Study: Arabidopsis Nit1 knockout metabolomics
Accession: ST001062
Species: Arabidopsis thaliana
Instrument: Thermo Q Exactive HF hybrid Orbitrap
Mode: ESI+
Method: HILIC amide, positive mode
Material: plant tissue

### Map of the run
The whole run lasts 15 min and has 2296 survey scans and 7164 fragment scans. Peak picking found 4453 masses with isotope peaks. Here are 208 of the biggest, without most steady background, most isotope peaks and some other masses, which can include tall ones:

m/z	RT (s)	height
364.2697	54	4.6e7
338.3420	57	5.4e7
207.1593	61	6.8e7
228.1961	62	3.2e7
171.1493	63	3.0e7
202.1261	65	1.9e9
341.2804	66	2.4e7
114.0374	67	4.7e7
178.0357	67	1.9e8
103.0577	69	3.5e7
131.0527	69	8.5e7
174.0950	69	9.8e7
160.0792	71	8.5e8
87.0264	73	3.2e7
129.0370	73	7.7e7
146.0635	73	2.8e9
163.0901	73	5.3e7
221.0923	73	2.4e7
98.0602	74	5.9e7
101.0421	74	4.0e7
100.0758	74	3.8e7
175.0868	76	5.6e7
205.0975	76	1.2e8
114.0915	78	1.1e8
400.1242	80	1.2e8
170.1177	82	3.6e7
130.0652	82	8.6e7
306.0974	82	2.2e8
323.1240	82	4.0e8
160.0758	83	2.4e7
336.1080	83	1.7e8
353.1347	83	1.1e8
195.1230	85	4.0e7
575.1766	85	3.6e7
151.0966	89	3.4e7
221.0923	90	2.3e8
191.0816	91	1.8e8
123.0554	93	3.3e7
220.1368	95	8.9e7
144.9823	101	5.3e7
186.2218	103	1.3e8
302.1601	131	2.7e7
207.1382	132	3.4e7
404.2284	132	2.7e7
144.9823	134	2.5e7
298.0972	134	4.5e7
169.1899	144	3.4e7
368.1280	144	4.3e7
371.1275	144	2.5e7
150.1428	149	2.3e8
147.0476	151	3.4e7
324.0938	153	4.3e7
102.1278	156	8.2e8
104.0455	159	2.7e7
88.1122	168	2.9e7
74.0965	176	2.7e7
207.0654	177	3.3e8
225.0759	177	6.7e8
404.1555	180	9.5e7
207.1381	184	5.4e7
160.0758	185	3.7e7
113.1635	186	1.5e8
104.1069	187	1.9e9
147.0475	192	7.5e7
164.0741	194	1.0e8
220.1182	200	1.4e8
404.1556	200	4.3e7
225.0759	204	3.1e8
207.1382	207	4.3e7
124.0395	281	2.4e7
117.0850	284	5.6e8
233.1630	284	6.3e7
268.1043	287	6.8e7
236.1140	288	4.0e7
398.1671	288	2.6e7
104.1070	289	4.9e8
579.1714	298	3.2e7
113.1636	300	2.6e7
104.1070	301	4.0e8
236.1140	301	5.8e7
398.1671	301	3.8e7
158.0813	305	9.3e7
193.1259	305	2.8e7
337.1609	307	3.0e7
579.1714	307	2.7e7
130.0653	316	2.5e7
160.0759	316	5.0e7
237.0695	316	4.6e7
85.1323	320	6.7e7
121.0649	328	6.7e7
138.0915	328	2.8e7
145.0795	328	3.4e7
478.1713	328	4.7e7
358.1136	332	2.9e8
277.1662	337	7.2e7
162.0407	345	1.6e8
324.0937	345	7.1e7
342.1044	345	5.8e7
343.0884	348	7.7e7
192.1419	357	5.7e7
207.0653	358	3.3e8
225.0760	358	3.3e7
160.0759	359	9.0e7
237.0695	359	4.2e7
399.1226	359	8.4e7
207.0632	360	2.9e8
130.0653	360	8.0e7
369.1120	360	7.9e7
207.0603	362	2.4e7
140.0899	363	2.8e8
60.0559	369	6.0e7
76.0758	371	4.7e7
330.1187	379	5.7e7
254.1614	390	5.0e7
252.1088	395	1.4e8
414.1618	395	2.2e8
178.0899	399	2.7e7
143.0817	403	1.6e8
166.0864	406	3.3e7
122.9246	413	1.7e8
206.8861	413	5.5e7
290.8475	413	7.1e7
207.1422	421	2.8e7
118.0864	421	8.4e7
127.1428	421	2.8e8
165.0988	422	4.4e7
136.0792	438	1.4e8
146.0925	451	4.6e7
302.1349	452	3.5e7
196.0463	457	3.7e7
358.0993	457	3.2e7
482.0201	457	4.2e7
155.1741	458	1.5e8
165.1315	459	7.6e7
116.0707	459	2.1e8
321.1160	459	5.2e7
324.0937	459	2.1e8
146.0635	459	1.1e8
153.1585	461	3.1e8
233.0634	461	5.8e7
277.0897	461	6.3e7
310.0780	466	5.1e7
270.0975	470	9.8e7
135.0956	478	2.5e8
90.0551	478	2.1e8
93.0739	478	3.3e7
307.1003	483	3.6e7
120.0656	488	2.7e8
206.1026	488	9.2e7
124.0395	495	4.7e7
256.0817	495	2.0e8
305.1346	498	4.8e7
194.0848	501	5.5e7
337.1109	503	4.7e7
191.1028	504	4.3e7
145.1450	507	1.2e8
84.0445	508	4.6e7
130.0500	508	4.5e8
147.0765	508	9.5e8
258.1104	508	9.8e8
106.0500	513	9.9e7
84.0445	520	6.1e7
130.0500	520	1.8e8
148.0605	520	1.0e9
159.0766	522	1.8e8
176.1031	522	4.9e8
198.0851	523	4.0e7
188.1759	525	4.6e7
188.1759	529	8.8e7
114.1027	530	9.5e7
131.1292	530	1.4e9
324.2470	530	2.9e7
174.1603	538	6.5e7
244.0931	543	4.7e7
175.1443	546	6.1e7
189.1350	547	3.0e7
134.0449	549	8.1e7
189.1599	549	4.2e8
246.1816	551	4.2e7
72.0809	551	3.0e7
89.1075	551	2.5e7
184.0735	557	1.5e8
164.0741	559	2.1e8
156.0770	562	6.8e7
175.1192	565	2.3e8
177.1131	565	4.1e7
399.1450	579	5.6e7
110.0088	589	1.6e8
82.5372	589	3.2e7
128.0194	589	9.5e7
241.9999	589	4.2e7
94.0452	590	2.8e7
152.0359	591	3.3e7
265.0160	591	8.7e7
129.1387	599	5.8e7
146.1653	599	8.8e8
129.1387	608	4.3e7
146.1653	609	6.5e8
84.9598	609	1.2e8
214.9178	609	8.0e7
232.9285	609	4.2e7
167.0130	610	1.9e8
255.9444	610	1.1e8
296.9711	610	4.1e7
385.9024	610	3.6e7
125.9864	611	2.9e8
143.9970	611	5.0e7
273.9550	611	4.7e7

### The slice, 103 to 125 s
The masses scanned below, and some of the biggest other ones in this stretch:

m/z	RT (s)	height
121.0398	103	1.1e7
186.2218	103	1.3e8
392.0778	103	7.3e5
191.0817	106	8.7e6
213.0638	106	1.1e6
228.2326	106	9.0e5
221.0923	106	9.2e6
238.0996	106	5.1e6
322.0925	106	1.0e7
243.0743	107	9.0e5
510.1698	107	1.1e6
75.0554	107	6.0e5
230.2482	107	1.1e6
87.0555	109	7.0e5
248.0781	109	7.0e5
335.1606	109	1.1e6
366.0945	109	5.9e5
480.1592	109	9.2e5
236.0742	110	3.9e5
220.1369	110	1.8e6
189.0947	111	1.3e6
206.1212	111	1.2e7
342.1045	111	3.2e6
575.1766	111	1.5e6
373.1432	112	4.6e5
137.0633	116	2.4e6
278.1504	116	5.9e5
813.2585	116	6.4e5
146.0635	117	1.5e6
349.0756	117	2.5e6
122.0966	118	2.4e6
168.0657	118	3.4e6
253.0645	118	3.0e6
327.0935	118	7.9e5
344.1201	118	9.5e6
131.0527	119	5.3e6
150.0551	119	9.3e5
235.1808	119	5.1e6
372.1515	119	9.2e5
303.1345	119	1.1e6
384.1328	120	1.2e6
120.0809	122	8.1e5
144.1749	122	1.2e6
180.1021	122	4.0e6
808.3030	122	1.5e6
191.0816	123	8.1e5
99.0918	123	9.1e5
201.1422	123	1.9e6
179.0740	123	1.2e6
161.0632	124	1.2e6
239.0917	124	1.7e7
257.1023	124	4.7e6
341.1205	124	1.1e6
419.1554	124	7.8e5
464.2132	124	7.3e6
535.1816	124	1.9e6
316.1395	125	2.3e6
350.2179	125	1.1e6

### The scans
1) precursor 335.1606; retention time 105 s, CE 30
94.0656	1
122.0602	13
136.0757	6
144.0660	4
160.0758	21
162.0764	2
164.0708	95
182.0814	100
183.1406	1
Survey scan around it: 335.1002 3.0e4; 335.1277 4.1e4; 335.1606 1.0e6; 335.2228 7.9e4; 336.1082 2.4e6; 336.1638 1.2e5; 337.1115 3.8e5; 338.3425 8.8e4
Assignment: Ion formula C17H23N2O5+; adduct and structure open.
Peak assignments: 182.0814: C9H12NO3+; 164.0708: C9H10NO2+; 160.0758: C10H10NO+; 144.0660: C6H10NO3+; 136.0757: C8H10NO+; 122.0602: C7H8NO+
Possible structures for C17H22N2O5 [M+H]+ (probability): CC(=O)c1c(C)[nH]c(C(=O)N2CC3COCCC3(C(=O)O)C2)c1C 0.34; something else 0.66

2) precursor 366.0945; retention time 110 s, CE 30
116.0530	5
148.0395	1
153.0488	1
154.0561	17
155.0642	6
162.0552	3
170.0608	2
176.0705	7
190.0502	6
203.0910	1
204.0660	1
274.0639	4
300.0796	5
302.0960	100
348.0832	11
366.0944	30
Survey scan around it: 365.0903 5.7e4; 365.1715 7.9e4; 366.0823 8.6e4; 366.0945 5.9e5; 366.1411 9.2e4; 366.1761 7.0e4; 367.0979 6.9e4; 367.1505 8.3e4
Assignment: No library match. Formula candidates: C16H20N3O3S2+ 0.47. Mass differences fit H2O to 348.0832.

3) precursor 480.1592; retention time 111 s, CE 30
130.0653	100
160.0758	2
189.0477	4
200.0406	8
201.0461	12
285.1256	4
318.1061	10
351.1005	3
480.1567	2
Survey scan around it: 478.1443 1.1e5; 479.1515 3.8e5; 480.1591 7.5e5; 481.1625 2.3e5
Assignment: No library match. Formula candidates: C25H26N3O5S+ 0.42. Mass differences fit C6H10O5 to 318.1061. Low-mass fragments fit 130.0653 C9H8N+. Commonly read as 130.0653 (indole methylene), though other structures fit.

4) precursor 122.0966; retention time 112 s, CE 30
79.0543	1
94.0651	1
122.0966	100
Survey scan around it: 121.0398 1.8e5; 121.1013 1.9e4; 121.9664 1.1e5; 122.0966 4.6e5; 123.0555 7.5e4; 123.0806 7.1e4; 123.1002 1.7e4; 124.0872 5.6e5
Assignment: C8H12N+; most likely C8H11N as [M+H]+. No structure assigned. This scan alone may not settle the call.
Peak assignments: 122.0966: precursor; 94.0651: C6H8N+ (C2H4 lost); 79.0543: C6H7+ (C2H5N lost)
Possible structures for C8H11N [M+H]+ (probability): 5-Ethyl-2-methylpyridine, CCc1ccc(C)nc1 0.32; 4-ethylaniline, CCc1ccc(N)cc1 0.07; 2-Ethyl-5-methylpyridine, CCc1ccc(C)cn1 0.05; something else 0.56

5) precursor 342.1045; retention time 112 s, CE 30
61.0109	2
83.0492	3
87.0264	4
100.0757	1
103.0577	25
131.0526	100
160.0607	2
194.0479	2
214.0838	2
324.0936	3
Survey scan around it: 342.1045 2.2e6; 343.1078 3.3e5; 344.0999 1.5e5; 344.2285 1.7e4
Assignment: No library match. Formula candidates: C12H24NO6S2+ 0.57. The first would be C12H23NO6S2 as [M+H]+. Assuming C12H24NO6S2+: fragment formulas: 131.0526 C6H11OS+, 103.0577 C5H11S+.

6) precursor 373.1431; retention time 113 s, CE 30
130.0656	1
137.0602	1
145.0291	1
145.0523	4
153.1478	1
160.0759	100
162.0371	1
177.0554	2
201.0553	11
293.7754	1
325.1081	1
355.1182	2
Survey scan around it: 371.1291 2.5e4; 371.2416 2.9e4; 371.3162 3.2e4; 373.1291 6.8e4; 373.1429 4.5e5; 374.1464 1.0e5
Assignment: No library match. Formula candidates: C19H22ClN4O2+ 0.67; C16H25N2O6S+ 0.18. The first would be C19H21ClN4O2 as [M+H]+. Assuming C19H22ClN4O2+: fragment formulas: 160.0759 C10H10NO+, 145.0523 C6H10ClN2+.

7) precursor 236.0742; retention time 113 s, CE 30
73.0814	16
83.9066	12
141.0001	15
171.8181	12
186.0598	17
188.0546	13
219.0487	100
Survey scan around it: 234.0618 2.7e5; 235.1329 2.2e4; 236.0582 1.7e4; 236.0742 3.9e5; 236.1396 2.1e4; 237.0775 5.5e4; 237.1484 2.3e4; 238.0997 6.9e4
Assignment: Ion formula C12H14NO2S+; adduct and structure open. This scan alone may not settle the call.

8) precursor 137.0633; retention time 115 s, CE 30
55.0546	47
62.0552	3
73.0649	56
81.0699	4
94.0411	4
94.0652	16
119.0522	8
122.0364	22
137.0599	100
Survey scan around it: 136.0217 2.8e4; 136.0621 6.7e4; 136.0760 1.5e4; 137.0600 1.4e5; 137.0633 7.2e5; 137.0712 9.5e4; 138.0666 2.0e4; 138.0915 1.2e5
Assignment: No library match. No formula scored well. Mass differences fit H2O to 119.0522. Low-mass fragments fit 73.0649 C4H9O+.

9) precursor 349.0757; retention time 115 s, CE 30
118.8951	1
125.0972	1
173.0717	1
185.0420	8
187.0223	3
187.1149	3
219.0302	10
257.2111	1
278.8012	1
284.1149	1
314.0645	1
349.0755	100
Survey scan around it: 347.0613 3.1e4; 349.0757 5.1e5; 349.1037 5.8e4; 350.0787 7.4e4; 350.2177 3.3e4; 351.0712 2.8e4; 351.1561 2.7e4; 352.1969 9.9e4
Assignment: C12H22NaO6S2+; most likely C12H22O6S2 as [M+Na]+. No structure assigned. This ion alone may not settle the call.
Peak assignments: 349.0755: precursor; 219.0302: C6H12NaO5S+; 187.1149: C10H19OS+; 187.0223: C6H12NaOS2+; 125.0972: C8H13O+

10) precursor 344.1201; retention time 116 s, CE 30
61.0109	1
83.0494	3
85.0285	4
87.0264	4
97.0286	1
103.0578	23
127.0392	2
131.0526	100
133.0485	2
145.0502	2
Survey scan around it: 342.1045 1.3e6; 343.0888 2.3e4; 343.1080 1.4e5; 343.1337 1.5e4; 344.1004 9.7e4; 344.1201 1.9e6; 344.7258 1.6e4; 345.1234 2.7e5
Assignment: C12H26NO6S2+; most likely C12H22O6S2 as [M+NH4]+. No structure assigned.
Peak assignments: 131.0526: C6H11OS+; 103.0578: C5H11S+; 85.0285: C4H5O2+
Possible structures for C12H22O6S2 [M+NH4]+ (probability): CSCCCCC(=O)SC1OC(CO)C(O)C(O)C1O (in silico) 0.21; something else 0.79

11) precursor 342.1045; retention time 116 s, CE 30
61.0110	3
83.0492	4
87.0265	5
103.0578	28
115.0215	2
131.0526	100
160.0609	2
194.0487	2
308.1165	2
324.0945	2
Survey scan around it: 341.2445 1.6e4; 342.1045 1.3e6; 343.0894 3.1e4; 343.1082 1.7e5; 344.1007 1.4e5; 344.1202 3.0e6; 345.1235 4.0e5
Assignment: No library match. Formula candidates: C12H24NO6S2+ 0.58. The first would be C12H23NO6S2 as [M+H]+. Assuming C12H24NO6S2+: fragment formulas: 131.0526 C6H11OS+, 103.0578 C5H11S+, 87.0265 C4H7S+.

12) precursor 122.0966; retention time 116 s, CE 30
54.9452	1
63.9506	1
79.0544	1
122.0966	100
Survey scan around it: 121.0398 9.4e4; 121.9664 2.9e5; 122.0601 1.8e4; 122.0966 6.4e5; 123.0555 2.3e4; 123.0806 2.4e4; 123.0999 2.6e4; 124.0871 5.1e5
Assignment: Ion formula C8H12N+; adduct and structure open.

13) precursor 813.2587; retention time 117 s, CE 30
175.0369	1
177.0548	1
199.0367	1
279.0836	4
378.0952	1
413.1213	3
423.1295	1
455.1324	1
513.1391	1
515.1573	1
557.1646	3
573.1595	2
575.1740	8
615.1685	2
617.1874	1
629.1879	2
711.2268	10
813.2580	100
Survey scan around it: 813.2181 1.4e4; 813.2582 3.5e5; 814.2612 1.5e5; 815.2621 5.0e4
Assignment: C38H46NaO18+; most likely C38H46O18 as [M+Na]+. No structure assigned. This ion alone may not settle the call.
Peak assignments: 813.2580: precursor; 711.2268: C34H40NaO15+; 629.1879: C31H33O14+; 617.1874: C30H33O14+; 615.1685: C28H32NaO14+; 575.1740: C26H32NaO13+; 515.1573: C17H32NaO16+; 513.1391: C26H25O11+; 455.1324: C22H24NaO9+; 423.1295: C20H23O10+; 413.1213: C20H22NaO8+; 279.0836: C12H16NaO6+; 199.0367: C10H8NaO3+; 177.0548: C10H9O3+; 175.0369: C8H8NaO3+

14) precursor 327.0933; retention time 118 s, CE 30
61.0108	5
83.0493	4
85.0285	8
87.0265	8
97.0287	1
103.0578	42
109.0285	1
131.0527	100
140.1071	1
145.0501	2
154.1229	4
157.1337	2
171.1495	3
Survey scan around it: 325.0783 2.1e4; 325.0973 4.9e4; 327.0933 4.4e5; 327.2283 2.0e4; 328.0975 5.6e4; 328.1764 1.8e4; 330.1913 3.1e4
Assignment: Elutes with scan 10, and the two masses fit one molecule, C12H22O6S2, as [M+NH4]+ there and [M+H]+ here. The ion is then C12H23O6S2+.
Peak assignments: 131.0527: C6H11OS+; 103.0578: C5H11S+; 87.0265: C4H7S+; 85.0285: C4H5O2+; 83.0493: C5H7O+; 61.0108: C2H5S+

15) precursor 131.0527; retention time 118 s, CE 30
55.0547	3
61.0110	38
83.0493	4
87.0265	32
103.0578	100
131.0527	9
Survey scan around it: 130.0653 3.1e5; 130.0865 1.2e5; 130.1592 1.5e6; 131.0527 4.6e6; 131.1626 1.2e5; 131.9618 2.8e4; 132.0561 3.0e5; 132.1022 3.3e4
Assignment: Ion formula C6H11OS+; adduct and structure open.
Peak assignments: 131.0527: precursor; 103.0578: C5H11S+ (CO lost); 87.0265: C4H7S+ (C2H4O lost); 83.0493: C5H7O+ (CH4S lost); 61.0110: C2H5S+ (C4H6O lost)

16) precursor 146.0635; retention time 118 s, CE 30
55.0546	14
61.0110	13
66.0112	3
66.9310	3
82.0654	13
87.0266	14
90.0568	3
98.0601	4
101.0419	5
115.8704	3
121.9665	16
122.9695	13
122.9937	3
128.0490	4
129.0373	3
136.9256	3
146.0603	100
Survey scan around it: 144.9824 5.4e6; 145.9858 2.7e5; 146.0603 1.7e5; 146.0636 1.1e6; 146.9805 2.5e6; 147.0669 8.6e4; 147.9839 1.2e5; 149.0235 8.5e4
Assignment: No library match. No formula scored well. Mass differences fit NH3 to 129.0373, CH3NO to 101.0419, CH4S to 98.0601. Low-mass fragments fit 98.0601 C5H8NO+, 82.0654 C5H8N+, 55.0546 C4H7+.

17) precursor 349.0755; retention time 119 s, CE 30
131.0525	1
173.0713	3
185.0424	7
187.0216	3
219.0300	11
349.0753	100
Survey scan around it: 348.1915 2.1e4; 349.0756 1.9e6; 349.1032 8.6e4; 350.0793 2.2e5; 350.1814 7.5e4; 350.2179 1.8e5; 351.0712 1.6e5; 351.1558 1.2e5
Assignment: C12H22NaO6S2+; most likely C12H22O6S2 as [M+Na]+. No structure assigned. This ion alone may not settle the call.
Peak assignments: 349.0753: precursor; 219.0300: C6H12NaO5S+; 131.0525: C6H11OS+

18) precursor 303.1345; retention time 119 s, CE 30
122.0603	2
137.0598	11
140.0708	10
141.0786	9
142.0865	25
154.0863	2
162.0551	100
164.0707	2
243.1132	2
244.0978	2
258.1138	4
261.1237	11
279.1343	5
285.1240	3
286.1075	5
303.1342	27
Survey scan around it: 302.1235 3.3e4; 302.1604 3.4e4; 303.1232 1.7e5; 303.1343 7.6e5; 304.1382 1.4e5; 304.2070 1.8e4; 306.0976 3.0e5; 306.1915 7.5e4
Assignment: C16H19N2O4+; most likely C16H18N2O4 as [M+H]+. No structure assigned.
Peak assignments: 303.1342: precursor; 286.1075: C16H16NO4+ (NH3 lost); 261.1237: C14H17N2O3+ (C2H2O lost); 162.0551: C9H8NO2+; 142.0865: C7H12NO2+; 140.0708: C7H10NO2+; 137.0598: C8H9O2+

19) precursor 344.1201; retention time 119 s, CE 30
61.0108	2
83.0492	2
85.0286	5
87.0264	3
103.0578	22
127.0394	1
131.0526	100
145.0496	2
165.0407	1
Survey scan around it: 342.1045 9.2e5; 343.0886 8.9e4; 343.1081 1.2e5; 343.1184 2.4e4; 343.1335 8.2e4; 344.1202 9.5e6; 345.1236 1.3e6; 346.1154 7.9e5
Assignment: C12H26NO6S2+; most likely C12H22O6S2 as [M+NH4]+. No structure assigned.
Peak assignments: 131.0526: C6H11OS+; 103.0578: C5H11S+; 85.0286: C4H5O2+
Possible structures for C12H22O6S2 [M+NH4]+ (probability): CSCCCCC(=O)SC1OC(CO)C(O)C(O)C1O (in silico) 0.21; something else 0.79

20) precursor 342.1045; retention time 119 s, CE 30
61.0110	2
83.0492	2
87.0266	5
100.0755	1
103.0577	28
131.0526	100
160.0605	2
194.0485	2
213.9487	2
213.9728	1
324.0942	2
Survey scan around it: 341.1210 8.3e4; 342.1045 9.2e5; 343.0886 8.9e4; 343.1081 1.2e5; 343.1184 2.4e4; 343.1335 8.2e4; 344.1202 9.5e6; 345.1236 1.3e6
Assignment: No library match. Formula candidates: C12H24NO6S2+ 0.55. The first would be C12H23NO6S2 as [M+H]+. Assuming C12H24NO6S2+: fragments: 131.0526 C6H11OS+, 103.0577 C5H11S+, 87.0266 C4H7S+.

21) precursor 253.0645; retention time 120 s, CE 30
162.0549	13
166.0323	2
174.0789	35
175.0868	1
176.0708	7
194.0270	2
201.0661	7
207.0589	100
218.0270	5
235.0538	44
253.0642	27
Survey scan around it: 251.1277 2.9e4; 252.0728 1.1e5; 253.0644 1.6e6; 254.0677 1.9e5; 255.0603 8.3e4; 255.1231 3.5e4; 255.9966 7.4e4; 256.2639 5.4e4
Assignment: C11H13N2O3S+; most likely C11H12N2O3S as [M+H]+. No structure assigned.
Peak assignments: 253.0642: precursor; 235.0538: C11H11N2O2S+ (H2O lost); 218.0270: C11H8NO2S+ (H2O + NH3 lost); 207.0589: C10H11N2OS+ (CH2O2 lost); 201.0661: C11H9N2O2+; 176.0708: C10H10NO2+ (CH3NOS lost); 174.0789: C10H10N2O+•; 162.0549: C9H8NO2+ (C2H5NOS lost)

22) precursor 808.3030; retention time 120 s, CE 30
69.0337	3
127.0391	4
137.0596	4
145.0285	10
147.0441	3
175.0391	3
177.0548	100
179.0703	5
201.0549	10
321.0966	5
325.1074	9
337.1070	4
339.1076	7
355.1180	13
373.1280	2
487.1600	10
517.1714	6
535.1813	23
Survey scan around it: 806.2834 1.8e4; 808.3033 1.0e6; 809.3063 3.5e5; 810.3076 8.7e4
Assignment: C38H50NO18+; most likely C38H46O18 as [M+NH4]+. No structure assigned.
Peak assignments: 535.1813: C26H31O12+; 517.1714: C26H29O11+; 487.1600: C25H27O10+; 355.1180: C20H19O6+; 339.1076: C16H19O8+; 337.1070: C20H17O5+; 325.1074: C19H17O5+; 321.0966: C16H17O7+; 201.0549: C12H9O3+; 179.0703: C10H11O3+; 177.0548: C10H9O3+; 145.0285: C9H5O2+; 137.0596: C8H9O2+

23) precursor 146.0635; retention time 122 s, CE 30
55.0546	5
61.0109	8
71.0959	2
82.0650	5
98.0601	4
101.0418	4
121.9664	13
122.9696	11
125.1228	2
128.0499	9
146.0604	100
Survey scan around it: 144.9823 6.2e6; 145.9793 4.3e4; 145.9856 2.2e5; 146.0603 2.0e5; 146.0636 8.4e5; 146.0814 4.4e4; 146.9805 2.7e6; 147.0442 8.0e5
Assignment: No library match. No formula scored well. Mass differences fit CH3NO to 101.0418, CH4S to 98.0601. Low-mass fragments fit 98.0601 C5H8NO+, 82.0650 C5H8N+, 55.0546 C4H7+.

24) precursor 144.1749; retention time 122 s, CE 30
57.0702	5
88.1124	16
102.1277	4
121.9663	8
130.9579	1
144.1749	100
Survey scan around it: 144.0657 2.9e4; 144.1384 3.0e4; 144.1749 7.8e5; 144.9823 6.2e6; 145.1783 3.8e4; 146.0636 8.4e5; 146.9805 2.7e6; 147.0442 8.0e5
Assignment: C9H22N+; most likely C9H21N as [M+H]+. No structure assigned.
Peak assignments: 144.1749: precursor; 102.1277: C6H16N+ (C3H6 lost); 88.1124: C5H14N+ (C4H8 lost); 57.0702: C4H9+ (C5H13N lost)

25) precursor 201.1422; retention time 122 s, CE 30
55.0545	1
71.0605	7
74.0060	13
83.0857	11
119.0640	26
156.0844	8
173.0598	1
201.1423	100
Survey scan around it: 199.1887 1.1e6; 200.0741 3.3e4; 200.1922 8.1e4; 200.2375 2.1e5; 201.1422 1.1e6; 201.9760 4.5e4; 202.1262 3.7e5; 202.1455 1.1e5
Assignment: C10H21N2S+; most likely C10H20N2S as [M+H]+. No structure assigned. Class: Organonitrogen compounds.
Peak assignments: 201.1423: precursor; 156.0844: C8H14NS+ (C2H7N lost); 119.0640: C4H11N2S+ (C6H10 lost); 83.0857: C6H11+; 74.0060: C2H4NS+; 71.0605: C3H7N2+; 55.0545: C4H7+
Possible structures for C10H20N2S [M+H]+ (probability): CSC(=NC1CCCCC1)N(C)C (in silico) 0.20; something else 0.80

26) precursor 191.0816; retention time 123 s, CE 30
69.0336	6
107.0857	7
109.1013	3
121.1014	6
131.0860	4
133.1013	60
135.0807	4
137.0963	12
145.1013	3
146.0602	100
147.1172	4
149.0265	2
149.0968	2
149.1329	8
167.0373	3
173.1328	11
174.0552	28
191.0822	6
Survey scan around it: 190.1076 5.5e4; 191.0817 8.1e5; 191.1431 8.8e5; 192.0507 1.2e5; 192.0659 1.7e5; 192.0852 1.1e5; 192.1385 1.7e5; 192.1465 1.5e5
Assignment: C10H11N2O2+; most likely C10H10N2O2 as [M+H]+. No structure assigned. The spectrum may be mixed.
Peak assignments: 191.0822: precursor; 174.0552: C10H8NO2+ (NH3 lost); 146.0602: C9H8NO+ (CH3NO lost); 107.0857: C8H11+ (C2N2O2 lost); 69.0336: C4H5O+

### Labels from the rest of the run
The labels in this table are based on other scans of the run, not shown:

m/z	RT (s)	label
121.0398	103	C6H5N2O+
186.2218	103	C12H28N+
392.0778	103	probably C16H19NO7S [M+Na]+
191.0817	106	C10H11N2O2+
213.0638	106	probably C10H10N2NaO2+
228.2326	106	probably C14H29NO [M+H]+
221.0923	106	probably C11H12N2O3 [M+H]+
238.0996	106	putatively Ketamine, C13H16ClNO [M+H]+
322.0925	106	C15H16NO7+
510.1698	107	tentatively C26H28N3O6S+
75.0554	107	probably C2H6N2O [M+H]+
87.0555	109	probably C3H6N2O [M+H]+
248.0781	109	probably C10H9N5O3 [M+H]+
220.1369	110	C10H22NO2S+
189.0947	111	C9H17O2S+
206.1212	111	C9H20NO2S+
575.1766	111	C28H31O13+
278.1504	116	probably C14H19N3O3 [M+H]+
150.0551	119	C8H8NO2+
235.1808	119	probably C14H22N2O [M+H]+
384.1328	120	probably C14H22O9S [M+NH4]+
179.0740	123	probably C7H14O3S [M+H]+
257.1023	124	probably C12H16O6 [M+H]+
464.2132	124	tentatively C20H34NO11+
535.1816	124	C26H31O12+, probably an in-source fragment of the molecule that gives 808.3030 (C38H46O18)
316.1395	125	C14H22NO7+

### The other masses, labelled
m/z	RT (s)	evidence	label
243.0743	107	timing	probably [M+Na]+ of the molecule that gives 221.0923 (C11H12N2O3)
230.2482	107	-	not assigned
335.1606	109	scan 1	C17H23N2O5+
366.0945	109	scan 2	not assigned
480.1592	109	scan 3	not assigned
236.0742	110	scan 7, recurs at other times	probably C12H14NO2S+ (perhaps background, or a peak's tail)
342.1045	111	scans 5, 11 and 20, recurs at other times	not assigned (perhaps background, or a peak's tail)
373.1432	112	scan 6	not assigned
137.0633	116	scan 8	not assigned
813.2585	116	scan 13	probably C38H46O18 [M+Na]+
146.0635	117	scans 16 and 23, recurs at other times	not assigned (perhaps background, or a peak's tail)
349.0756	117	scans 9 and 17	probably C12H22O6S2 [M+Na]+
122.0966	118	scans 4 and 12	probably C8H11N [M+H]+
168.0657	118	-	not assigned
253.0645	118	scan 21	probably C11H12N2O3S [M+H]+
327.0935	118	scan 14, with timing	probably [M+H]+ of the molecule that gives 344.1201 (C12H22O6S2)
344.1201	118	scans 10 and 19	probably C12H22O6S2 [M+NH4]+
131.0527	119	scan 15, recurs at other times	C6H11OS+ (perhaps background, or a peak's tail)
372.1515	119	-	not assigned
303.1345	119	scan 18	probably C16H18N2O4 [M+H]+
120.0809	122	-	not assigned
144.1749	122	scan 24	probably C9H21N [M+H]+
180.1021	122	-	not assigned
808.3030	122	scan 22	probably C38H46O18 [M+NH4]+
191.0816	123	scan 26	probably C10H10N2O2 [M+H]+ (the spectrum may be mixed)
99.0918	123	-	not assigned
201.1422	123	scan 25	probably C10H20N2S [M+H]+
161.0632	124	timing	probably [M+H-H2O]+ of the molecule that gives 179.0740 (C7H14O3S)
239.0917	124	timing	probably [M+H-H2O]+ of the molecule that gives 257.1023 (C12H16O6)
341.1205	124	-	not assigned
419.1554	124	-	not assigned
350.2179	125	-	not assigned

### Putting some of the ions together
- At 106 s, 2 masses probably come from one molecule, C11H12N2O3: 221.0923 [M+H]+ and 243.0743 [M+Na]+.
- At 118 s, 2 masses probably come from one molecule, C12H22O6S2: 344.1201 [M+NH4]+ and 327.0935 [M+H]+.
- At 122 s, 2 masses probably come from one molecule, C38H46O18: 808.3030 [M+NH4]+ and 535.1816 fragment.
- At 123 s, 2 masses probably come from one molecule, C7H14O3S: 179.0740 [M+H]+ and 161.0632 [M+H-H2O]+.
- At 124 s, 2 masses probably come from one molecule, C12H16O6: 257.1023 [M+H]+ and 239.0917 [M+H-H2O]+.